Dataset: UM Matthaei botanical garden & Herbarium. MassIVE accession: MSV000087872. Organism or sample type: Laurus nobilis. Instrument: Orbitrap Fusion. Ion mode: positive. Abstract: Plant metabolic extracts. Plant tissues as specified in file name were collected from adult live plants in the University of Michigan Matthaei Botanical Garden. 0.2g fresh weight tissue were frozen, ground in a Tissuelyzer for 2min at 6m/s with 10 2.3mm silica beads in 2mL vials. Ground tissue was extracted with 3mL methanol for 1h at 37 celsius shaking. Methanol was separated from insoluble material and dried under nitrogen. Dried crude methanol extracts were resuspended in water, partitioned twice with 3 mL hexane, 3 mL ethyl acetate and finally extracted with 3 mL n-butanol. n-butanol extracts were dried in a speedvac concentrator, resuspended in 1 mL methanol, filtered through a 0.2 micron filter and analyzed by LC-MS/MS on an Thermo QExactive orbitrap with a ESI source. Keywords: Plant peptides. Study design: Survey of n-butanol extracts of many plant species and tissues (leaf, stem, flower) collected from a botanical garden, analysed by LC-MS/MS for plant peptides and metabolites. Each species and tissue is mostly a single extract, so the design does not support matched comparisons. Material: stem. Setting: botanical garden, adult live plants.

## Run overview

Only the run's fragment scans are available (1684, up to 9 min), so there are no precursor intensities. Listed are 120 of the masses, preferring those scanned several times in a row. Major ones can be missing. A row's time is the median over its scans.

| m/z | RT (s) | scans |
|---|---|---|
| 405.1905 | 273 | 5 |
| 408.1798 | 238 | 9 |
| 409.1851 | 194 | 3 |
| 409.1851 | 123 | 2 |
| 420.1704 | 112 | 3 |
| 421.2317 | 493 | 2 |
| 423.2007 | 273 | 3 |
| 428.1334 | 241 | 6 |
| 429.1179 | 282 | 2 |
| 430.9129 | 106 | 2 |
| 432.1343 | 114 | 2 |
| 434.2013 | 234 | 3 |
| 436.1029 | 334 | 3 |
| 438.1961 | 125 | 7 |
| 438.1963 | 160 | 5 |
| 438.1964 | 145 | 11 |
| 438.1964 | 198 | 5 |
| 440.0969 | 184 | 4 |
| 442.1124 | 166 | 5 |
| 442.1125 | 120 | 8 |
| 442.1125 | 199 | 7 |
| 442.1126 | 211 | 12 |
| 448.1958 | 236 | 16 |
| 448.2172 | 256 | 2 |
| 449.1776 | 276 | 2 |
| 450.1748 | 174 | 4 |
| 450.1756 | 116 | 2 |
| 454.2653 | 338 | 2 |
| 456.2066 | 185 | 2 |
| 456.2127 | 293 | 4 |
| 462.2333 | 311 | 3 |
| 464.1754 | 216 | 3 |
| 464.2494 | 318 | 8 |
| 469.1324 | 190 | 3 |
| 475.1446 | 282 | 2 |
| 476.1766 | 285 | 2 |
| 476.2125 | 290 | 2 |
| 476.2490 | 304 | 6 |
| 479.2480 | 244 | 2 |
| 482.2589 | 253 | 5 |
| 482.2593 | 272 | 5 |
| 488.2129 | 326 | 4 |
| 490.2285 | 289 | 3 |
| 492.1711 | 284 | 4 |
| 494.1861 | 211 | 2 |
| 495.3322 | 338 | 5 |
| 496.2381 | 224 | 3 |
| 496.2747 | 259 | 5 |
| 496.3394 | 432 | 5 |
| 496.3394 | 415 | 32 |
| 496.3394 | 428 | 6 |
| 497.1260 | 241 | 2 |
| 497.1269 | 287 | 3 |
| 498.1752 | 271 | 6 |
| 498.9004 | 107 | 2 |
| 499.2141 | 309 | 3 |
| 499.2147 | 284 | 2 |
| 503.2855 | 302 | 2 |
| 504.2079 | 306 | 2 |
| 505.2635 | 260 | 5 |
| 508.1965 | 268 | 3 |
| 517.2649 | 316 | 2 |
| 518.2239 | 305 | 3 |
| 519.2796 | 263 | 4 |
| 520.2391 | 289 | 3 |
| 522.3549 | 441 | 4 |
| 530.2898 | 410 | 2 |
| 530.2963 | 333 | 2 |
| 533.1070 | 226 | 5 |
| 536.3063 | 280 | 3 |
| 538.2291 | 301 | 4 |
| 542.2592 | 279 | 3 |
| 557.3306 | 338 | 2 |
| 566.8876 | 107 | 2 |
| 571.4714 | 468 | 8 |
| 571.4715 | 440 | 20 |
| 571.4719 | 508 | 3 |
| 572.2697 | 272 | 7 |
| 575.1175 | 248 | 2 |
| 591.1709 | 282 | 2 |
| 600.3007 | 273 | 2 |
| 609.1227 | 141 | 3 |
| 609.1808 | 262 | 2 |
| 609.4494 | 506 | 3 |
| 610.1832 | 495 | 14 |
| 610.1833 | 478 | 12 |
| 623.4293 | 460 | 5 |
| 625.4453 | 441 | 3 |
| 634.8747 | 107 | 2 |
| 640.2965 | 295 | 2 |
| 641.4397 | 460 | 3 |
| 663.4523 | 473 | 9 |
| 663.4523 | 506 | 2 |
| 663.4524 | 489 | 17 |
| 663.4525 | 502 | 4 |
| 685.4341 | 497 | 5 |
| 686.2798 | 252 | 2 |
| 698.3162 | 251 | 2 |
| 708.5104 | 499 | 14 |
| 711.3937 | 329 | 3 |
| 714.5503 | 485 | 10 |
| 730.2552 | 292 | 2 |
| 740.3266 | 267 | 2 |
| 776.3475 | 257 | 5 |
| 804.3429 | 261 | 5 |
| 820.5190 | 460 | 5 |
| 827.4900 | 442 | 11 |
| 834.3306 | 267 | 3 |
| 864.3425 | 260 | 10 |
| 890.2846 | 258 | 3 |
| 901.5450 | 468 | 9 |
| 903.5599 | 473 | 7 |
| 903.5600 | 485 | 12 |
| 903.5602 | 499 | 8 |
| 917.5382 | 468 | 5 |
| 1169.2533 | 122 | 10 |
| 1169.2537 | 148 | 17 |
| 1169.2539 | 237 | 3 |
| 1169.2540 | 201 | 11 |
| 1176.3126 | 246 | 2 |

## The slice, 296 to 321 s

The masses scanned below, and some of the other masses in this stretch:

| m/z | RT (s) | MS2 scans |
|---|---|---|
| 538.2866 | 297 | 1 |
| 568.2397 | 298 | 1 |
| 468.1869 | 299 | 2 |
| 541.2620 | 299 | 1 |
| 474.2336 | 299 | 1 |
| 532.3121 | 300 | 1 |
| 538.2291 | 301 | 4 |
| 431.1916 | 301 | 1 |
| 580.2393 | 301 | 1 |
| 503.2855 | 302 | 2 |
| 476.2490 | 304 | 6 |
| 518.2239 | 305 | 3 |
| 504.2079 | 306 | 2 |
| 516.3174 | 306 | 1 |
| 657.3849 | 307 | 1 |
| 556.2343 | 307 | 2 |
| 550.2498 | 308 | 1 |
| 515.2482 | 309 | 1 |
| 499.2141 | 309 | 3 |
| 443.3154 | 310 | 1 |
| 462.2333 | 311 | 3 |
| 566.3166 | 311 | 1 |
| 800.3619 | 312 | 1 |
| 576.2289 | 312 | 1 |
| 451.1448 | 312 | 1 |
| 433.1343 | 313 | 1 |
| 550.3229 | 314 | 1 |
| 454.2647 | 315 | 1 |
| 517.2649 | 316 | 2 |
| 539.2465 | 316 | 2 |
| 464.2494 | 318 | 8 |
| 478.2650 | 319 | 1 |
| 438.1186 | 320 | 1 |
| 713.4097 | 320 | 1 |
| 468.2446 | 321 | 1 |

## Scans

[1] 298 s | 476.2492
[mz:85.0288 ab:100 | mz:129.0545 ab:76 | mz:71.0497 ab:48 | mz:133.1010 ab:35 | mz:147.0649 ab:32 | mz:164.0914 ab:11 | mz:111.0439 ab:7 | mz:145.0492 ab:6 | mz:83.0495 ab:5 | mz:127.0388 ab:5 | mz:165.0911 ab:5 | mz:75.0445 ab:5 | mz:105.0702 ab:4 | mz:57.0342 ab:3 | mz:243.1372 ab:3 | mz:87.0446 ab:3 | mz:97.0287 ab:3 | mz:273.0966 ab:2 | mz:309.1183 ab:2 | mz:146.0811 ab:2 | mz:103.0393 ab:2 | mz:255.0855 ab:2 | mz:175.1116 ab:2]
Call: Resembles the [M+NH4]+ spectrum of 2-Phenylethyl D-rutinoside (CC1OC(OCC2OC(OCCc3ccccc3)C(O)C(O)C2O)C(O)C(O)C1O, m/z 448.2177); the precursor differs by +C2H4. Formula C22H34O10, [M+NH4]+. The link is tentative.
Peaks:
  57.0342 C3H5O+
  71.0497 C4H7O+
  75.0445 C3H7O2+
  83.0495 C5H7O+
  85.0288 C4H5O2+
  87.0446 C4H7O2+
  97.0287 C5H5O2+
  103.0393 C4H7O3+
  105.0702 C8H9+
  111.0439 C6H7O2+
  127.0388 C6H7O3+
  129.0545 C6H9O3+
  133.1010 C10H13+
  145.0492 C6H9O4+
  146.0811 C6H12NO3+
  147.0649 C6H11O4+
  164.0914 C6H14NO4+
  243.1372 C16H19O2+
  255.0855 C12H15O6+
  273.0966 C12H17O7+
  309.1183 C12H21O9+

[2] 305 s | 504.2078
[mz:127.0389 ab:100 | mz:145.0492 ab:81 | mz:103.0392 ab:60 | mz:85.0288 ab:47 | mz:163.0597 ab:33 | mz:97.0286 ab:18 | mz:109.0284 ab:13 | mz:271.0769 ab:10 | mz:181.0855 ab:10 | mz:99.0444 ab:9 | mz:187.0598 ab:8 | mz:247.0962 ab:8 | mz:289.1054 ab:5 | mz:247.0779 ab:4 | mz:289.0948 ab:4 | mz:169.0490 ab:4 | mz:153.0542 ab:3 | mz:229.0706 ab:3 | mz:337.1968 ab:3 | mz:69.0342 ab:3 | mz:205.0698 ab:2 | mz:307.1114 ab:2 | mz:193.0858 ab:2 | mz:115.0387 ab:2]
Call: Likely formula C22H30O12 ([M+NH4]+, ion C22H34NO12+). Likely class: Saccharolipids.
Peaks:
  85.0288 C4H5O2+
  97.0286 C5H5O2+
  99.0444 C5H7O2+
  103.0392 C4H7O3+
  109.0284 C6H5O2+
  127.0389 C6H7O3+
  145.0492 C6H9O4+
  163.0597 C6H11O5+
  169.0490 C8H9O4+
  181.0855 C10H13O3+
  187.0598 C8H11O5+
  247.0962 C14H15O4+
  271.0769 C19H11O2+

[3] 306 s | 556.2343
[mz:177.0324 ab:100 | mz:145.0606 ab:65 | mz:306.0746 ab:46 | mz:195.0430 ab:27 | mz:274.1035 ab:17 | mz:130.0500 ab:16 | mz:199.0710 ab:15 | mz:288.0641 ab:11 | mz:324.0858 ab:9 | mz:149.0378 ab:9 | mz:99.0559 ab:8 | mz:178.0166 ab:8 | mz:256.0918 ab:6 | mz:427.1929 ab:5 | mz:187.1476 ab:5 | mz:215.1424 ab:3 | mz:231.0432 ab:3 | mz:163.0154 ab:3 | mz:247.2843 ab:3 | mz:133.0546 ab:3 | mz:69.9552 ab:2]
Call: Tentative composition C25H38N3O9S+. A better scan would help confirm this.
Peaks:
  99.0559 C4H7N2O+
  130.0500 C5H8NO3+
  145.0606 C5H9N2O3+
  178.0166 C5H8NO4S+
  187.1476 C14H19+
  199.0710 C8H11N2O4+
  274.1035 C10H16N3O6+
  306.0746 C10H16N3O6S+
  324.0858 C10H18N3O7S+
Ranked candidates for C25H37N3O9S [M+H]+:
  Eupatolide-Glutathione, CC1=CC2OC(=O)C(CSCC(NC(=O)CCC(N)C(=O)O)C(=O)NCC(=O)O)C2C(O)CC(C)=CCC1: 0.12
  CC1=CCCC2(C)OC2C2OC(=O)C(CSCC(NC(=O)CCC(N)C(=O)O)C(=O)NCC(=O)O)C2CC1: 0.07
  none of these: 0.81

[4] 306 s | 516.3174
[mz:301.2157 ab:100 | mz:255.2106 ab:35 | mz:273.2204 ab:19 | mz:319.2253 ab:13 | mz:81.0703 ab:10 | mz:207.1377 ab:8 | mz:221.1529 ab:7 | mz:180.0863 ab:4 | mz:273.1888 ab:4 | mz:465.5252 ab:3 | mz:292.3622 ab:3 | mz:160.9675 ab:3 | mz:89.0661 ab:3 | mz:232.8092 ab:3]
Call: Likely formula C26H42O9 ([M+NH4]+, ion C26H46NO9+). Some main peaks are unassigned, so the spectrum may be mixed.

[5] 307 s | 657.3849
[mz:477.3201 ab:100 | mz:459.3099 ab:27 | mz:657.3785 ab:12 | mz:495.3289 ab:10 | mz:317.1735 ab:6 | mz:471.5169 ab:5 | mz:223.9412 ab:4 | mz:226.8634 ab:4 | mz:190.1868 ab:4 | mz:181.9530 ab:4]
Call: Tentative composition C34H57O12+.
Peaks:
  317.1735 C19H25O4+
  459.3099 C28H43O5+
  477.3201 C28H45O6+
  495.3289 C28H47O7+
  657.3785 C34H57O12+ precursor
Ranked candidates for C34H58O13 [M+H-H2O]+:
  COC1(CCC(C)C(O)OC2OC(CO)C(O)C(O)C2O)OC2CC3C4CCC5(O)C(O)C(O)CC(O)C5(C)C4CCC3(C)C2C1C: 0.12
  none of these: 0.88

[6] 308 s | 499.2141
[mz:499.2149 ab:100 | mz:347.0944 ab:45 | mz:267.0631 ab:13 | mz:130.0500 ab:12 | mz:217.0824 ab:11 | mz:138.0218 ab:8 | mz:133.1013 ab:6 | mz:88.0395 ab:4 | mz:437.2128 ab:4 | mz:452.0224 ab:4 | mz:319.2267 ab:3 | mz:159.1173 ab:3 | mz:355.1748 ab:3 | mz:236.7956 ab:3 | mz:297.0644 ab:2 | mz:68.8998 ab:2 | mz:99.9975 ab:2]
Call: Tentative composition C22H36NaO11+. This ion alone may not settle the call.
Peaks:
  133.1013 C10H13+
  159.1173 C12H15+
  217.0824 C11H14NaO3+
  319.2267 C20H31O3+
  347.0944 C12H20NaO10+
  437.2128 C21H34NaO8+ (CH2O3 lost)
  499.2149 C22H36NaO11+ precursor

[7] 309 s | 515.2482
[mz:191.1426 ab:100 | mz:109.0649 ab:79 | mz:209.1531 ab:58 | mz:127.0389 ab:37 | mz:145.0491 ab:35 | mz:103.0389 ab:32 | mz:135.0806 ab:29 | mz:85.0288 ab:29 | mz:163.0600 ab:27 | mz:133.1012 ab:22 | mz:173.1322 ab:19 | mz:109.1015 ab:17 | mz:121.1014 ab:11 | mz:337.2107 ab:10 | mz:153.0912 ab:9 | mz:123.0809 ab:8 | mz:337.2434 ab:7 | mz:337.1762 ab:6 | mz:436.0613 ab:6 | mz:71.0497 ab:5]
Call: Likely formula C25H38O11 ([M+H]+, ion C25H39O11+).
Peaks:
  71.0497 C4H7O+
  85.0288 C4H5O2+
  103.0389 C4H7O3+
  109.0649 C7H9O+
  109.1015 C8H13+
  121.1014 C9H13+
  123.0809 C8H11O+
  127.0389 C6H7O3+
  133.1012 C10H13+
  135.0806 C9H11O+
  145.0491 C6H9O4+
  153.0912 C9H13O2+
  163.0600 C6H11O5+
  173.1322 C13H17+
  191.1426 C13H19O+
  209.1531 C13H21O2+
Ranked candidates for C25H38O11 [M+H]+:
  CC1=CC(=O)CC(C)(C)C1C=CC(C)OC1OC(CO)C(O)C(OC(=O)CC(C)(O)CC(=O)O)C1O (in silico): 0.11
  CC1=CC(=O)CC(C)(C)C1C=CC(C)OC1OC(COC(=O)CC(C)(O)CC(=O)O)C(O)C(O)C1O (in silico): 0.04
  none of these: 0.85

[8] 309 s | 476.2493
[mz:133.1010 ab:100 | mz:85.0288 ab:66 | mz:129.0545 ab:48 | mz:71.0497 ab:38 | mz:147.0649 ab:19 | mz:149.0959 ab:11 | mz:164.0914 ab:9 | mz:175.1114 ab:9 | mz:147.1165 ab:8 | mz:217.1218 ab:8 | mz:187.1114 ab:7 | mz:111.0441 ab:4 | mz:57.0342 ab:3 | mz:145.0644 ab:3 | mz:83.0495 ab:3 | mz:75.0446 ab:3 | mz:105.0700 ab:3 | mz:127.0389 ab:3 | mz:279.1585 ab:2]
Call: Likely formula C22H34O10 ([M+NH4]+, ion C22H38NO10+).
Peaks:
  71.0497 C4H7O+
  85.0288 C4H5O2+
  129.0545 C6H9O3+
  133.1010 C10H13+
  147.0649 C6H11O4+
  147.1165 C11H15+
  149.0959 C10H13O+
  164.0914 C6H14NO4+
  175.1114 C12H15O+
  187.1114 C13H15O+
  217.1218 C14H17O2+

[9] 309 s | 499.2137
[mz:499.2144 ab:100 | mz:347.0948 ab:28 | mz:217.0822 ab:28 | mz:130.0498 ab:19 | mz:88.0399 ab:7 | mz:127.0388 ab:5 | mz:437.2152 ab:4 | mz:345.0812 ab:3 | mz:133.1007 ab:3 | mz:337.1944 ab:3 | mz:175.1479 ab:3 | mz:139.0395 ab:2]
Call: Likely formula C22H36O11 ([M+Na]+, ion C22H36NaO11+). A better scan would help confirm this.
Peaks:
  127.0388 C6H7O3+
  133.1007 C10H13+
  139.0395 C7H7O3+
  175.1479 C13H19+
  217.0822 C11H14NaO3+
  347.0948 C12H20NaO10+
  437.2152 C21H34NaO8+ (CH2O3 lost)
  499.2144 C22H36NaO11+ precursor
Ranked candidates for C22H36O11 [M+Na]+:
  C=CC(C)(CCC=C(C)CO)OC1OC(COC(=O)CC(C)(O)CC(=O)O)C(O)C(O)C1O (in silico): 0.11
  none of these: 0.89

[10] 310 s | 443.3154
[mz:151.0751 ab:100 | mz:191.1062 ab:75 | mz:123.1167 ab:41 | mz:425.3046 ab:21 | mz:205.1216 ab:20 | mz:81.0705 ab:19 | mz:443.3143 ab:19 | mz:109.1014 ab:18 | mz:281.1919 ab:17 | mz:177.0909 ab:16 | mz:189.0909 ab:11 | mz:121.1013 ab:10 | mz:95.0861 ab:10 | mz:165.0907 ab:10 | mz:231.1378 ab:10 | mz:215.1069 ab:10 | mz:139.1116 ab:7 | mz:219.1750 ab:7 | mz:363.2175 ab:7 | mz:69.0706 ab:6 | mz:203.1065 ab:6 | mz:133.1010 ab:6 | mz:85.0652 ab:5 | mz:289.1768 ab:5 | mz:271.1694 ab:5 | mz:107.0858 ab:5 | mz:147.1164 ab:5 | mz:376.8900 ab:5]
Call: The ion is C28H43O4+. Likely class: Prenol lipids.
Peaks:
  69.0706 C5H9+
  81.0705 C6H9+
  85.0652 C5H9O+
  95.0861 C7H11+
  107.0858 C8H11+
  109.1014 C8H13+
  121.1013 C9H13+
  123.1167 C9H15+
  133.1010 C10H13+
  139.1116 C9H15O+
  147.1164 C11H15+
  151.0751 C9H11O2+
  165.0907 C10H13O2+
  177.0909 C11H13O2+
  189.0909 C12H13O2+
  191.1062 C12H15O2+
  203.1065 C13H15O2+
  205.1216 C13H17O2+
  215.1069 C14H15O2+
  219.1750 C15H23O+
  231.1378 C15H19O2+
  271.1694 C18H23O2+
  425.3046 C28H41O3+ (H2O lost)
  443.3143 C28H43O4+ precursor

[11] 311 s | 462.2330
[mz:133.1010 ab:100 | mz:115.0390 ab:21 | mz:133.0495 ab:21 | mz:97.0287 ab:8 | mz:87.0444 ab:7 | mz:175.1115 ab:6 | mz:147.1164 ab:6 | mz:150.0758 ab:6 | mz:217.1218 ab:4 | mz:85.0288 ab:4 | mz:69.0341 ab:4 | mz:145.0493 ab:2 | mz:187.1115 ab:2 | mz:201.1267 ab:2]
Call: Likely formula C21H32O10 ([M+NH4]+, ion C21H36NO10+).
Peaks:
  87.0444 C4H7O2+
  97.0287 C5H5O2+
  115.0390 C5H7O3+
  133.0495 C5H9O4+
  133.1010 C10H13+
  147.1164 C11H15+
  150.0758 C5H12NO4+
  175.1115 C12H15O+
  217.1218 C14H17O2+
Ranked candidates for C21H32O10 [M+NH4]+:
  CC(C)c1ccc(COC2OC(COC3OCC(O)(CO)C3O)C(O)C(O)C2O)cc1 (in silico): 0.15
  CC(C)c1ccc(COC2OC(COC3OCC(O)C(O)C3O)C(O)C(O)C2O)cc1: 0.11
  none of these: 0.74

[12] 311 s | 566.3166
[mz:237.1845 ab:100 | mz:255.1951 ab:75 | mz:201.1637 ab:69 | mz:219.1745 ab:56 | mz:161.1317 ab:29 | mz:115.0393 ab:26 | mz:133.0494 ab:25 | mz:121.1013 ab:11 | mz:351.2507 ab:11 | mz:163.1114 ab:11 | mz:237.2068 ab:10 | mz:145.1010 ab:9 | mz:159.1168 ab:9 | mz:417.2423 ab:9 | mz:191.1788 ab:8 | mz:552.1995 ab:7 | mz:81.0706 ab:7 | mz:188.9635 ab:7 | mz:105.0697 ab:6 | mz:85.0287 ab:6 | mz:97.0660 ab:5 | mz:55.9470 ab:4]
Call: Likely formula C26H44O12 ([M+NH4]+, ion C26H48NO12+).
Peaks:
  81.0706 C6H9+
  85.0287 C4H5O2+
  105.0697 C8H9+
  115.0393 C5H7O3+
  121.1013 C9H13+
  133.0494 C5H9O4+
  145.1010 C11H13+
  159.1168 C12H15+
  161.1317 C12H17+
  163.1114 C11H15O+
  191.1788 C14H23+
  201.1637 C15H21+
  219.1745 C15H23O+
  237.1845 C15H25O2+
  255.1951 C15H27O3+
  351.2507 C21H35O4+
Ranked candidates for C26H44O12 [M+NH4]+:
  CC1CCC2(O)C(C)CCC(C(C)(C)OC3OC(COC4OC(CO)C(O)C4O)C(O)C(O)C3O)C2C1=O: 0.19
  none of these: 0.81

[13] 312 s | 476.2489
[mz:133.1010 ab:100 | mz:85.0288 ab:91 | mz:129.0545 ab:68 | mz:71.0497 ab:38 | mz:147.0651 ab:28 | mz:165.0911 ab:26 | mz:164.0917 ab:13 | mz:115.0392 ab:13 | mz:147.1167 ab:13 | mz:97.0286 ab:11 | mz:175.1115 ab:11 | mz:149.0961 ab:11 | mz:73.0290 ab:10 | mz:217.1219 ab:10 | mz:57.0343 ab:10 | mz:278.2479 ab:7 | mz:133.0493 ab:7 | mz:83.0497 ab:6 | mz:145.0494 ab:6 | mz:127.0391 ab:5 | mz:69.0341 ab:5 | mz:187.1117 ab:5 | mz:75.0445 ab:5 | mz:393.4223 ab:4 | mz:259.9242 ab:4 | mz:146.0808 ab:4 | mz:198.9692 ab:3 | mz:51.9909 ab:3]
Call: [M+NH4]+ of C22H34O10; a weak lead is CC(C)c1ccc(COC2OC(COC3OC(C)C(O)C(O)C3O)C(O)C(O)C2O)cc1 or something close to it. Likely class: Prenol lipids.
Peaks:
  57.0343 C3H5O+
  69.0341 C4H5O+
  71.0497 C4H7O+
  73.0290 C3H5O2+
  75.0445 C3H7O2+
  83.0497 C5H7O+
  85.0288 C4H5O2+
  97.0286 C5H5O2+
  115.0392 C5H7O3+
  127.0391 C6H7O3+
  129.0545 C6H9O3+
  133.0493 C5H9O4+
  133.1010 C10H13+
  145.0494 C6H9O4+
  147.0651 C6H11O4+
  147.1167 C11H15+
  149.0961 C10H13O+
  164.0917 C6H14NO4+
  165.0911 C10H13O2+
  175.1115 C12H15O+
  187.1117 C13H15O+
  217.1219 C14H17O2+
  278.2479 C18H32NO+
Ranked candidates for C22H34O10 [M+NH4]+:
  CC(C)c1ccc(COC2OC(COC3OC(C)C(O)C(O)C3O)C(O)C(O)C2O)cc1: 0.26
  none of these: 0.74

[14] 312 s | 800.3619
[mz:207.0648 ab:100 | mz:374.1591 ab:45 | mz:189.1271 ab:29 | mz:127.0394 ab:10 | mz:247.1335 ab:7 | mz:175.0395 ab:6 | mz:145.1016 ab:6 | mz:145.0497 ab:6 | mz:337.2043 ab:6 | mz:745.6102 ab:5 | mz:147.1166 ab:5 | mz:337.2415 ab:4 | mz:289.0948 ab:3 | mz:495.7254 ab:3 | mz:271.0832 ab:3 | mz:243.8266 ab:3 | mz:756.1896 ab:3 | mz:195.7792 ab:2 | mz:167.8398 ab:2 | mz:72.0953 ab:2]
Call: Low-mass fragments fit 147.1166 C11H15+, 145.1016 C11H13+, 127.0394 C6H7O3+.

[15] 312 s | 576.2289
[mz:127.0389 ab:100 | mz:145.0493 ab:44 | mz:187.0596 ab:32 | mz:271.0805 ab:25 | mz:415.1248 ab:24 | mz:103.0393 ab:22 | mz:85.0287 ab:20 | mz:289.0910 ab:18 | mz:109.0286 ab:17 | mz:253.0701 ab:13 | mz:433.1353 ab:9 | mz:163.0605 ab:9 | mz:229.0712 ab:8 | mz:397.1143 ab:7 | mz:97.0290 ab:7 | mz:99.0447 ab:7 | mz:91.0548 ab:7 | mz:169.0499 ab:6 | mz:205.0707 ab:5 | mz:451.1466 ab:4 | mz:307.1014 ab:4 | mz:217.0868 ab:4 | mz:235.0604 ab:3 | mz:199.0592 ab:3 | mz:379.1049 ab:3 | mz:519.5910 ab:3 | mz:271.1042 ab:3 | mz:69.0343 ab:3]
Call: Likely formula C25H34O14 ([M+NH4]+, ion C25H38NO14+).
Peaks:
  85.0287 C4H5O2+
  91.0548 C7H7+
  97.0290 C5H5O2+
  99.0447 C5H7O2+
  103.0393 C4H7O3+
  109.0286 C6H5O2+
  127.0389 C6H7O3+
  145.0493 C6H9O4+
  163.0605 C6H11O5+
  169.0499 C8H9O4+
  187.0596 C8H11O5+
  205.0707 C8H13O6+
  229.0712 C10H13O6+
  253.0701 C12H13O6+
  271.0805 C12H15O7+
  289.0910 C12H17O8+
  397.1143 C18H21O10+
  415.1248 C18H23O11+
  433.1353 C18H25O12+
  451.1466 C18H27O13+

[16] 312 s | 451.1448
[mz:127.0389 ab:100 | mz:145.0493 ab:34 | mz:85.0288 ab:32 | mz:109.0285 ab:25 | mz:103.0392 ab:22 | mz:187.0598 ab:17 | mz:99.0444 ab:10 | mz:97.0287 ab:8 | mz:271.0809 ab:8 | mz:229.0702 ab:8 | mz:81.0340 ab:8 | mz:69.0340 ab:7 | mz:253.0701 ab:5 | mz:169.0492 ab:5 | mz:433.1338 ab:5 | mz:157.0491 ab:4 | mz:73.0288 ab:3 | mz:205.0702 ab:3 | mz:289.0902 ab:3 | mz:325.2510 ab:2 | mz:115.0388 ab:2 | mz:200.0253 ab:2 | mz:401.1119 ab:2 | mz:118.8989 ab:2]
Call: The ion is C18H27O13+.
Peaks:
  69.0340 C4H5O+
  81.0340 C5H5O+
  85.0288 C4H5O2+
  97.0287 C5H5O2+
  99.0444 C5H7O2+
  103.0392 C4H7O3+
  109.0285 C6H5O2+
  127.0389 C6H7O3+
  145.0493 C6H9O4+
  157.0491 C7H9O4+
  169.0492 C8H9O4+
  187.0598 C8H11O5+
  229.0702 C10H13O6+
  253.0701 C12H13O6+
  271.0809 C12H15O7+
  433.1338 C18H25O12+ (H2O lost)

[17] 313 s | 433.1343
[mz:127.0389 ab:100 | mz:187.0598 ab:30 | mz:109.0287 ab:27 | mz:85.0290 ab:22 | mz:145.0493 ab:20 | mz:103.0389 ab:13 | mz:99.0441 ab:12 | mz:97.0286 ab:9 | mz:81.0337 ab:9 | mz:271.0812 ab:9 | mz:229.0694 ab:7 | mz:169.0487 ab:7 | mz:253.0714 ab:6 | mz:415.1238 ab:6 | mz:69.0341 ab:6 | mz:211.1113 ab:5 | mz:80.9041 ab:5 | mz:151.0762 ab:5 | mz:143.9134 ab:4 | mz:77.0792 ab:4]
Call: Likely formula C18H24O12 ([M+H]+, ion C18H25O12+). Likely class: Saccharolipids.
Peaks:
  69.0341 C4H5O+
  81.0337 C5H5O+
  85.0290 C4H5O2+
  97.0286 C5H5O2+
  99.0441 C5H7O2+
  103.0389 C4H7O3+
  109.0287 C6H5O2+
  127.0389 C6H7O3+
  145.0493 C6H9O4+
  151.0762 C9H11O2+
  169.0487 C8H9O4+
  187.0598 C8H11O5+
  211.1113 C15H15O+
  229.0694 C10H13O6+
  253.0714 C12H13O6+
  271.0812 C12H15O7+
  415.1238 C18H23O11+ (H2O lost)

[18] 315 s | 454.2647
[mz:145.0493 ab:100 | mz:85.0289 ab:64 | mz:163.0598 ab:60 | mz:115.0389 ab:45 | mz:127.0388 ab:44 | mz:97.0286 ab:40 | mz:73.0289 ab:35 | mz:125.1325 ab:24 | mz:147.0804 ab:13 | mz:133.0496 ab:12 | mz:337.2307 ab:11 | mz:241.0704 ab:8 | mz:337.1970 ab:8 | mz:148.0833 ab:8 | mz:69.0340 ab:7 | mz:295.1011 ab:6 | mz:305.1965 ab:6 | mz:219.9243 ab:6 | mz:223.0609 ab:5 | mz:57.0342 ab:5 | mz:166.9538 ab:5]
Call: Likely formula C20H36O10 ([M+NH4]+, ion C20H40NO10+). Likely class: Fatty Acyls.
Peaks:
  57.0342 C3H5O+
  69.0340 C4H5O+
  73.0289 C3H5O2+
  85.0289 C4H5O2+
  97.0286 C5H5O2+
  115.0389 C5H7O3+
  125.1325 C9H17+
  127.0388 C6H7O3+
  133.0496 C5H9O4+
  145.0493 C6H9O4+
  147.0804 C10H11O+
  163.0598 C6H11O5+
  223.0609 C11H11O5+
  241.0704 C11H13O6+
  295.1011 C11H19O9+
  305.1965 C15H29O6+

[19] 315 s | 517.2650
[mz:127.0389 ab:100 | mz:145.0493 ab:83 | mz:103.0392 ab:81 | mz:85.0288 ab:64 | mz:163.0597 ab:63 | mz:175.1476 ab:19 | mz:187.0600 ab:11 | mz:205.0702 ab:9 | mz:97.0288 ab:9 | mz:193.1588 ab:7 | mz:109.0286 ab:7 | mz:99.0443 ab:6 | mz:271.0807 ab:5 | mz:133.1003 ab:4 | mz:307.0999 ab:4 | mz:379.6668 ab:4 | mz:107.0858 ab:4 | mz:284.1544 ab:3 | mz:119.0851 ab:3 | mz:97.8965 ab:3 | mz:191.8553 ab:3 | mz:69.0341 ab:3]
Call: Likely formula C25H40O11 ([M+H]+, ion C25H41O11+).
Peaks:
  85.0288 C4H5O2+
  97.0288 C5H5O2+
  99.0443 C5H7O2+
  103.0392 C4H7O3+
  109.0286 C6H5O2+
  127.0389 C6H7O3+
  133.1003 C10H13+
  145.0493 C6H9O4+
  163.0597 C6H11O5+
  175.1476 C13H19+
  187.0600 C8H11O5+
  193.1588 C13H21O+
  205.0702 C8H13O6+
  271.0807 C12H15O7+

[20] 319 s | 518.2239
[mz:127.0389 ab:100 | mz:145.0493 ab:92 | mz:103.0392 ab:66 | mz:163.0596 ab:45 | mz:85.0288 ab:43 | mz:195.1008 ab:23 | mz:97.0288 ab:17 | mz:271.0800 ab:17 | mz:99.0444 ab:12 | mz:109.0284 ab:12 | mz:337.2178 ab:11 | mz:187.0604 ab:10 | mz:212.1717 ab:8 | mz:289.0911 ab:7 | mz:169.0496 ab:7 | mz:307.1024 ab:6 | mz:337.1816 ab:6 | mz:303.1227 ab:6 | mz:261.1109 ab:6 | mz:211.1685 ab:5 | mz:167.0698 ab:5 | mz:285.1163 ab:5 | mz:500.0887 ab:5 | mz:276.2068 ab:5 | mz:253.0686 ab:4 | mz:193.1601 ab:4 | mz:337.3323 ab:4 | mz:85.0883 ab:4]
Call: Likely formula C23H32O12 ([M+NH4]+, ion C23H36NO12+). Likely class: Saccharolipids.
Peaks:
  85.0288 C4H5O2+
  97.0288 C5H5O2+
  99.0444 C5H7O2+
  103.0392 C4H7O3+
  109.0284 C6H5O2+
  127.0389 C6H7O3+
  145.0493 C6H9O4+
  163.0596 C6H11O5+
  167.0698 C9H11O3+
  169.0496 C8H9O4+
  187.0604 C8H11O5+
  195.1008 C11H15O3+
  211.1685 C13H23O2+
  261.1109 C15H17O4+
  271.0800 C12H15O7+
  285.1163 C10H21O9+
  289.0911 C12H17O8+
  307.1024 C12H19O9+
  337.1816 C22H25O3+
Ranked candidates for C23H32O12 [M+NH4]+:
  C=CCc1cc(OC)c(OC2OC(COC(=O)CC(C)(O)CC(=O)O)C(O)C(O)C2O)c(OC)c1 (in silico): 0.22
  none of these: 0.78

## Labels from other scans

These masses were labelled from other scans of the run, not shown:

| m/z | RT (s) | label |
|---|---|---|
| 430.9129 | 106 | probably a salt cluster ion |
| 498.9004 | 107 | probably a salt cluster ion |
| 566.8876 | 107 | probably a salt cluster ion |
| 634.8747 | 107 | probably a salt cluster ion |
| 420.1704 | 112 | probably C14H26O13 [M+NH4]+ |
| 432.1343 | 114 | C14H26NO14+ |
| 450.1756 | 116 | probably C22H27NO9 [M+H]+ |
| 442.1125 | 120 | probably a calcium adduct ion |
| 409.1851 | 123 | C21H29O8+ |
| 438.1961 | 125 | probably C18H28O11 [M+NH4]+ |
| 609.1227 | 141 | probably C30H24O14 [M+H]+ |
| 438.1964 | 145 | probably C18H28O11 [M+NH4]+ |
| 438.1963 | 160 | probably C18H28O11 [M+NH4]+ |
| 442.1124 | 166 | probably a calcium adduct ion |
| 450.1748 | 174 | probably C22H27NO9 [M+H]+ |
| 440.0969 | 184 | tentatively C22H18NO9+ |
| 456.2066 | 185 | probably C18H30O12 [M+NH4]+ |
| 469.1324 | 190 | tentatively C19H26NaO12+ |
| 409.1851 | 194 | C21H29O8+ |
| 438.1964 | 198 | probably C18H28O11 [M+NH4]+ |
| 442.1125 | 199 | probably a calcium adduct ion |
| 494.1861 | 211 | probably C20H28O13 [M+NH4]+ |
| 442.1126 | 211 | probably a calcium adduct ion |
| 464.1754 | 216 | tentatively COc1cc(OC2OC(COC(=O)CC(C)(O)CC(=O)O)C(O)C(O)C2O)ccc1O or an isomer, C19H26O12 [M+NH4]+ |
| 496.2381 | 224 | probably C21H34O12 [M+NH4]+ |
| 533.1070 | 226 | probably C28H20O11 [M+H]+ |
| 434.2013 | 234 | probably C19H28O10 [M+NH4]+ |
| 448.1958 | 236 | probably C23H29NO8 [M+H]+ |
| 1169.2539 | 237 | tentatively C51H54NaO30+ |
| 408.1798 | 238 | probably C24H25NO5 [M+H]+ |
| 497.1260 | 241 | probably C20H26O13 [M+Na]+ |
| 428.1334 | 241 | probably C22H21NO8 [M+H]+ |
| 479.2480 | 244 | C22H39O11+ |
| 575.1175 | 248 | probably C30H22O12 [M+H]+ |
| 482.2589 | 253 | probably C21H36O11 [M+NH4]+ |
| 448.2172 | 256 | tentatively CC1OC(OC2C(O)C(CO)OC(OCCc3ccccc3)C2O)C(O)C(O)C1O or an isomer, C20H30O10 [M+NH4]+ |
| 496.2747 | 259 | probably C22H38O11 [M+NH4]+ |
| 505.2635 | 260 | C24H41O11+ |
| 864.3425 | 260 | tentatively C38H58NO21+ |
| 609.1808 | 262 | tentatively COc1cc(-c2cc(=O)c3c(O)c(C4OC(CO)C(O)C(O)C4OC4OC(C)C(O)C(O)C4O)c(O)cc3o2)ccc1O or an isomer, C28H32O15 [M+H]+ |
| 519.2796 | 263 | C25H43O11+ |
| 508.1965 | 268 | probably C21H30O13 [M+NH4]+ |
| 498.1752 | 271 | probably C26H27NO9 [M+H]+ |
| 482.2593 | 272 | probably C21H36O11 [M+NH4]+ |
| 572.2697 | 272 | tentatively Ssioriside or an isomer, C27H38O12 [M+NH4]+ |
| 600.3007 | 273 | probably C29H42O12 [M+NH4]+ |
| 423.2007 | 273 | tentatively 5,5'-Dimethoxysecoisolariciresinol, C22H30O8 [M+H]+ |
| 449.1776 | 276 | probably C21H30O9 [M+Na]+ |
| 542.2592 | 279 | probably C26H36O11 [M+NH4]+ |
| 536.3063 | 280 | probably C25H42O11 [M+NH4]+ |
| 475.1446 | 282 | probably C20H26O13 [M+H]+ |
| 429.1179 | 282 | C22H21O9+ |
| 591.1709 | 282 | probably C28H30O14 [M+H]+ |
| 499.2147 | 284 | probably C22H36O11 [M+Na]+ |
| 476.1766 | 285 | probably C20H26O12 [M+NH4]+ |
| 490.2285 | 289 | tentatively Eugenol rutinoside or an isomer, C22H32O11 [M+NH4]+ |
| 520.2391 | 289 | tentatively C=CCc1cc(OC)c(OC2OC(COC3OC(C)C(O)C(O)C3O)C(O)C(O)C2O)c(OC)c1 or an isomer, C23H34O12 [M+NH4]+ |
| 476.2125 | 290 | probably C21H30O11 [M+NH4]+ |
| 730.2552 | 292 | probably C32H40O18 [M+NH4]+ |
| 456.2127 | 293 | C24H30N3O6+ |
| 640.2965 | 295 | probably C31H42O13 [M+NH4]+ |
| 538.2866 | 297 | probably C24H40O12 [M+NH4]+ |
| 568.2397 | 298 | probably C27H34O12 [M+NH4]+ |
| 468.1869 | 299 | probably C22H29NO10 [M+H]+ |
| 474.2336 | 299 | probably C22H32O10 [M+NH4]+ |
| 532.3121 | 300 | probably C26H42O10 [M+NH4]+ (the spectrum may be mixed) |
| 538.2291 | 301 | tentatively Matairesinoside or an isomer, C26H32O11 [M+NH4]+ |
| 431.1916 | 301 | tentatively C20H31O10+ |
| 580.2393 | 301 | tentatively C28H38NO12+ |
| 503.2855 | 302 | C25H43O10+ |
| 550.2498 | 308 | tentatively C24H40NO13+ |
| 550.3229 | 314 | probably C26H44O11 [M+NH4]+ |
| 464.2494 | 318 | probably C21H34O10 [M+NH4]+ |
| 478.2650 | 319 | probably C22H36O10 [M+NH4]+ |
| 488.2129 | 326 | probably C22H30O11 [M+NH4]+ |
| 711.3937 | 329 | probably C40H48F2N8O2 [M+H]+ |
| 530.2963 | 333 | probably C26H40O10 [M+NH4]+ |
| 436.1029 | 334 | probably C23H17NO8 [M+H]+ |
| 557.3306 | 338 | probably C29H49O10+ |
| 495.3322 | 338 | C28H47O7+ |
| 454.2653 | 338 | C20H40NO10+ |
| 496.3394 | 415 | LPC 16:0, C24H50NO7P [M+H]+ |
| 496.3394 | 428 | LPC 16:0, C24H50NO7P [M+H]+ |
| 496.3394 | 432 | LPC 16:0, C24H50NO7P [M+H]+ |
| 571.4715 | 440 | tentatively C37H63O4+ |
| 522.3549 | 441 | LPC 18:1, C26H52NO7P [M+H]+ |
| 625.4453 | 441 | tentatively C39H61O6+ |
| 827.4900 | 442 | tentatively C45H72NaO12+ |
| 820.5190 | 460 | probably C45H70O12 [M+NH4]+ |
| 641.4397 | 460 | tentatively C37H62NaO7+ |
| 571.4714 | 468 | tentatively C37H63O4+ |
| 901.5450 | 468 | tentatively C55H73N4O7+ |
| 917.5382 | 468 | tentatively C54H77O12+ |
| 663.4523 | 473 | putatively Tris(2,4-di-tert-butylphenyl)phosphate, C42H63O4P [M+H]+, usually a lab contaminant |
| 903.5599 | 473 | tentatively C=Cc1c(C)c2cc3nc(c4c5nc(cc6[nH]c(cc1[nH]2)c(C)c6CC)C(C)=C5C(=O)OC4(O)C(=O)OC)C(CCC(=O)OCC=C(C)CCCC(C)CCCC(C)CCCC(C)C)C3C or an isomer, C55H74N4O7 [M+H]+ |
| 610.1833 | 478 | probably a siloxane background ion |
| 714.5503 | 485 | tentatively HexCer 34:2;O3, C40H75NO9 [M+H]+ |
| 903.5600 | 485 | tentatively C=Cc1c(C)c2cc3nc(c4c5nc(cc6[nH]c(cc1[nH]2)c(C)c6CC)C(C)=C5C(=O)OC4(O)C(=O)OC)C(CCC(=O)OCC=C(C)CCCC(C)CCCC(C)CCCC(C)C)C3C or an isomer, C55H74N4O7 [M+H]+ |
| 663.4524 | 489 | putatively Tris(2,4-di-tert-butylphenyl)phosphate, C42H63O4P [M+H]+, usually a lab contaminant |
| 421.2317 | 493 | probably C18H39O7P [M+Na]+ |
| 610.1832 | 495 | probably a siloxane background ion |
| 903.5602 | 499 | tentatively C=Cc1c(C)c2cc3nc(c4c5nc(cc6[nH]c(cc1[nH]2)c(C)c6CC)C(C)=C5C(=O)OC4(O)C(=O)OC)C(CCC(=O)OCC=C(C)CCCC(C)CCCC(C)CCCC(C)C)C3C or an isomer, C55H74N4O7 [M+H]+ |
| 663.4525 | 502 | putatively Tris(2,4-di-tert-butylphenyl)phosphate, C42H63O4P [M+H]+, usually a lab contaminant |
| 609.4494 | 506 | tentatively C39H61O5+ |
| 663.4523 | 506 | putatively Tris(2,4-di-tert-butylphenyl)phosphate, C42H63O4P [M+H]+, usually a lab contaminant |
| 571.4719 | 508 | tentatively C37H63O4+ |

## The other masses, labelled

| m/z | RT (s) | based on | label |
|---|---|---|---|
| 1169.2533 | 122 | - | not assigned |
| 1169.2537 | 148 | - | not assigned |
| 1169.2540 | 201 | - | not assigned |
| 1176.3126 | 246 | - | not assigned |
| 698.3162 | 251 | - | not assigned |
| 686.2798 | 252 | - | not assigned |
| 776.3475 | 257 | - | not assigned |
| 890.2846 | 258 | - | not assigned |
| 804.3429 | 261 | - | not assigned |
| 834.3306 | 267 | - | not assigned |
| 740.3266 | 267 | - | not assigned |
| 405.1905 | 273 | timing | probably [M+H-H2O]+ of the molecule that gives 423.2007 (tentatively 5,5'-Dimethoxysecoisolariciresinol) |
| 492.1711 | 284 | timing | probably [M+NH4]+ of the molecule that gives 475.1446 (C20H26O13) |
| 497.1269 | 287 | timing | probably [M+Na]+ of the molecule that gives 475.1446 (C20H26O13) |
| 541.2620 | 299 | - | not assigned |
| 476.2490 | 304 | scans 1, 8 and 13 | tentatively CC(C)c1ccc(COC2OC(COC3OC(C)C(O)C(O)C3O)C(O)C(O)C2O)cc1 or an isomer, C22H34O10 [M+NH4]+ |
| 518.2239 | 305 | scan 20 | probably C23H32O12 [M+NH4]+ |
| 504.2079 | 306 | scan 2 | probably C22H30O12 [M+NH4]+ |
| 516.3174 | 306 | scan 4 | probably C26H42O9 [M+NH4]+ (the spectrum may be mixed) |
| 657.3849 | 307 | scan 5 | tentatively C34H57O12+ |
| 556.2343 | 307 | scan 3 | tentatively C25H38N3O9S+ |
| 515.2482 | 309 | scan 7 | probably C25H38O11 [M+H]+ |
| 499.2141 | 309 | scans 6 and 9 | probably C22H36O11 [M+Na]+ |
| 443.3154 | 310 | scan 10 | C28H43O4+ |
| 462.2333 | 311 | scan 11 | probably C21H32O10 [M+NH4]+ |
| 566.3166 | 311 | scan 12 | probably C26H44O12 [M+NH4]+ |
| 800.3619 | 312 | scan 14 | not assigned |
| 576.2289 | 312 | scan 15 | probably C25H34O14 [M+NH4]+ |
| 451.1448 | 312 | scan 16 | C18H27O13+ |
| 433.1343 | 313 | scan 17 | probably C18H24O12 [M+H]+ |
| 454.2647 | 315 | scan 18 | probably C20H36O10 [M+NH4]+ |
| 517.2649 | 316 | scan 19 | probably C25H40O11 [M+H]+ |
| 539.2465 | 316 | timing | probably [M+Na]+ of the molecule that gives 517.2649 (C25H40O11) |
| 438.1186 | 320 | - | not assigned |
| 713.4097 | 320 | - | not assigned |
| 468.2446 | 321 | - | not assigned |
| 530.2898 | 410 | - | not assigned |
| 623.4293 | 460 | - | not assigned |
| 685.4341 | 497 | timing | probably [M+Na]+ of the molecule that gives 663.4525 (putatively Tris(2,4-di-tert-butylphenyl)phosphate), usually a lab contaminant |
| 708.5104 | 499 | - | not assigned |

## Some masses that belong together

- At 273 s, 2 masses probably come from one molecule, tentatively 5,5'-Dimethoxysecoisolariciresinol (C22H30O8): 423.2007 [M+H]+ and 405.1905 [M+H-H2O]+.
- At 282 s, 3 masses probably come from one molecule, C20H26O13: 475.1446 [M+H]+, 497.1269 [M+Na]+ and 492.1711 [M+NH4]+.
- At 316 s, 2 masses probably come from one molecule, C25H40O11: 517.2649 [M+H]+ and 539.2465 [M+Na]+.
- At 502 s, 2 masses probably come from one molecule, putatively Tris(2,4-di-tert-butylphenyl)phosphate (C42H63O4P), usually a lab contaminant: 663.4525 [M+H]+ and 685.4341 [M+Na]+.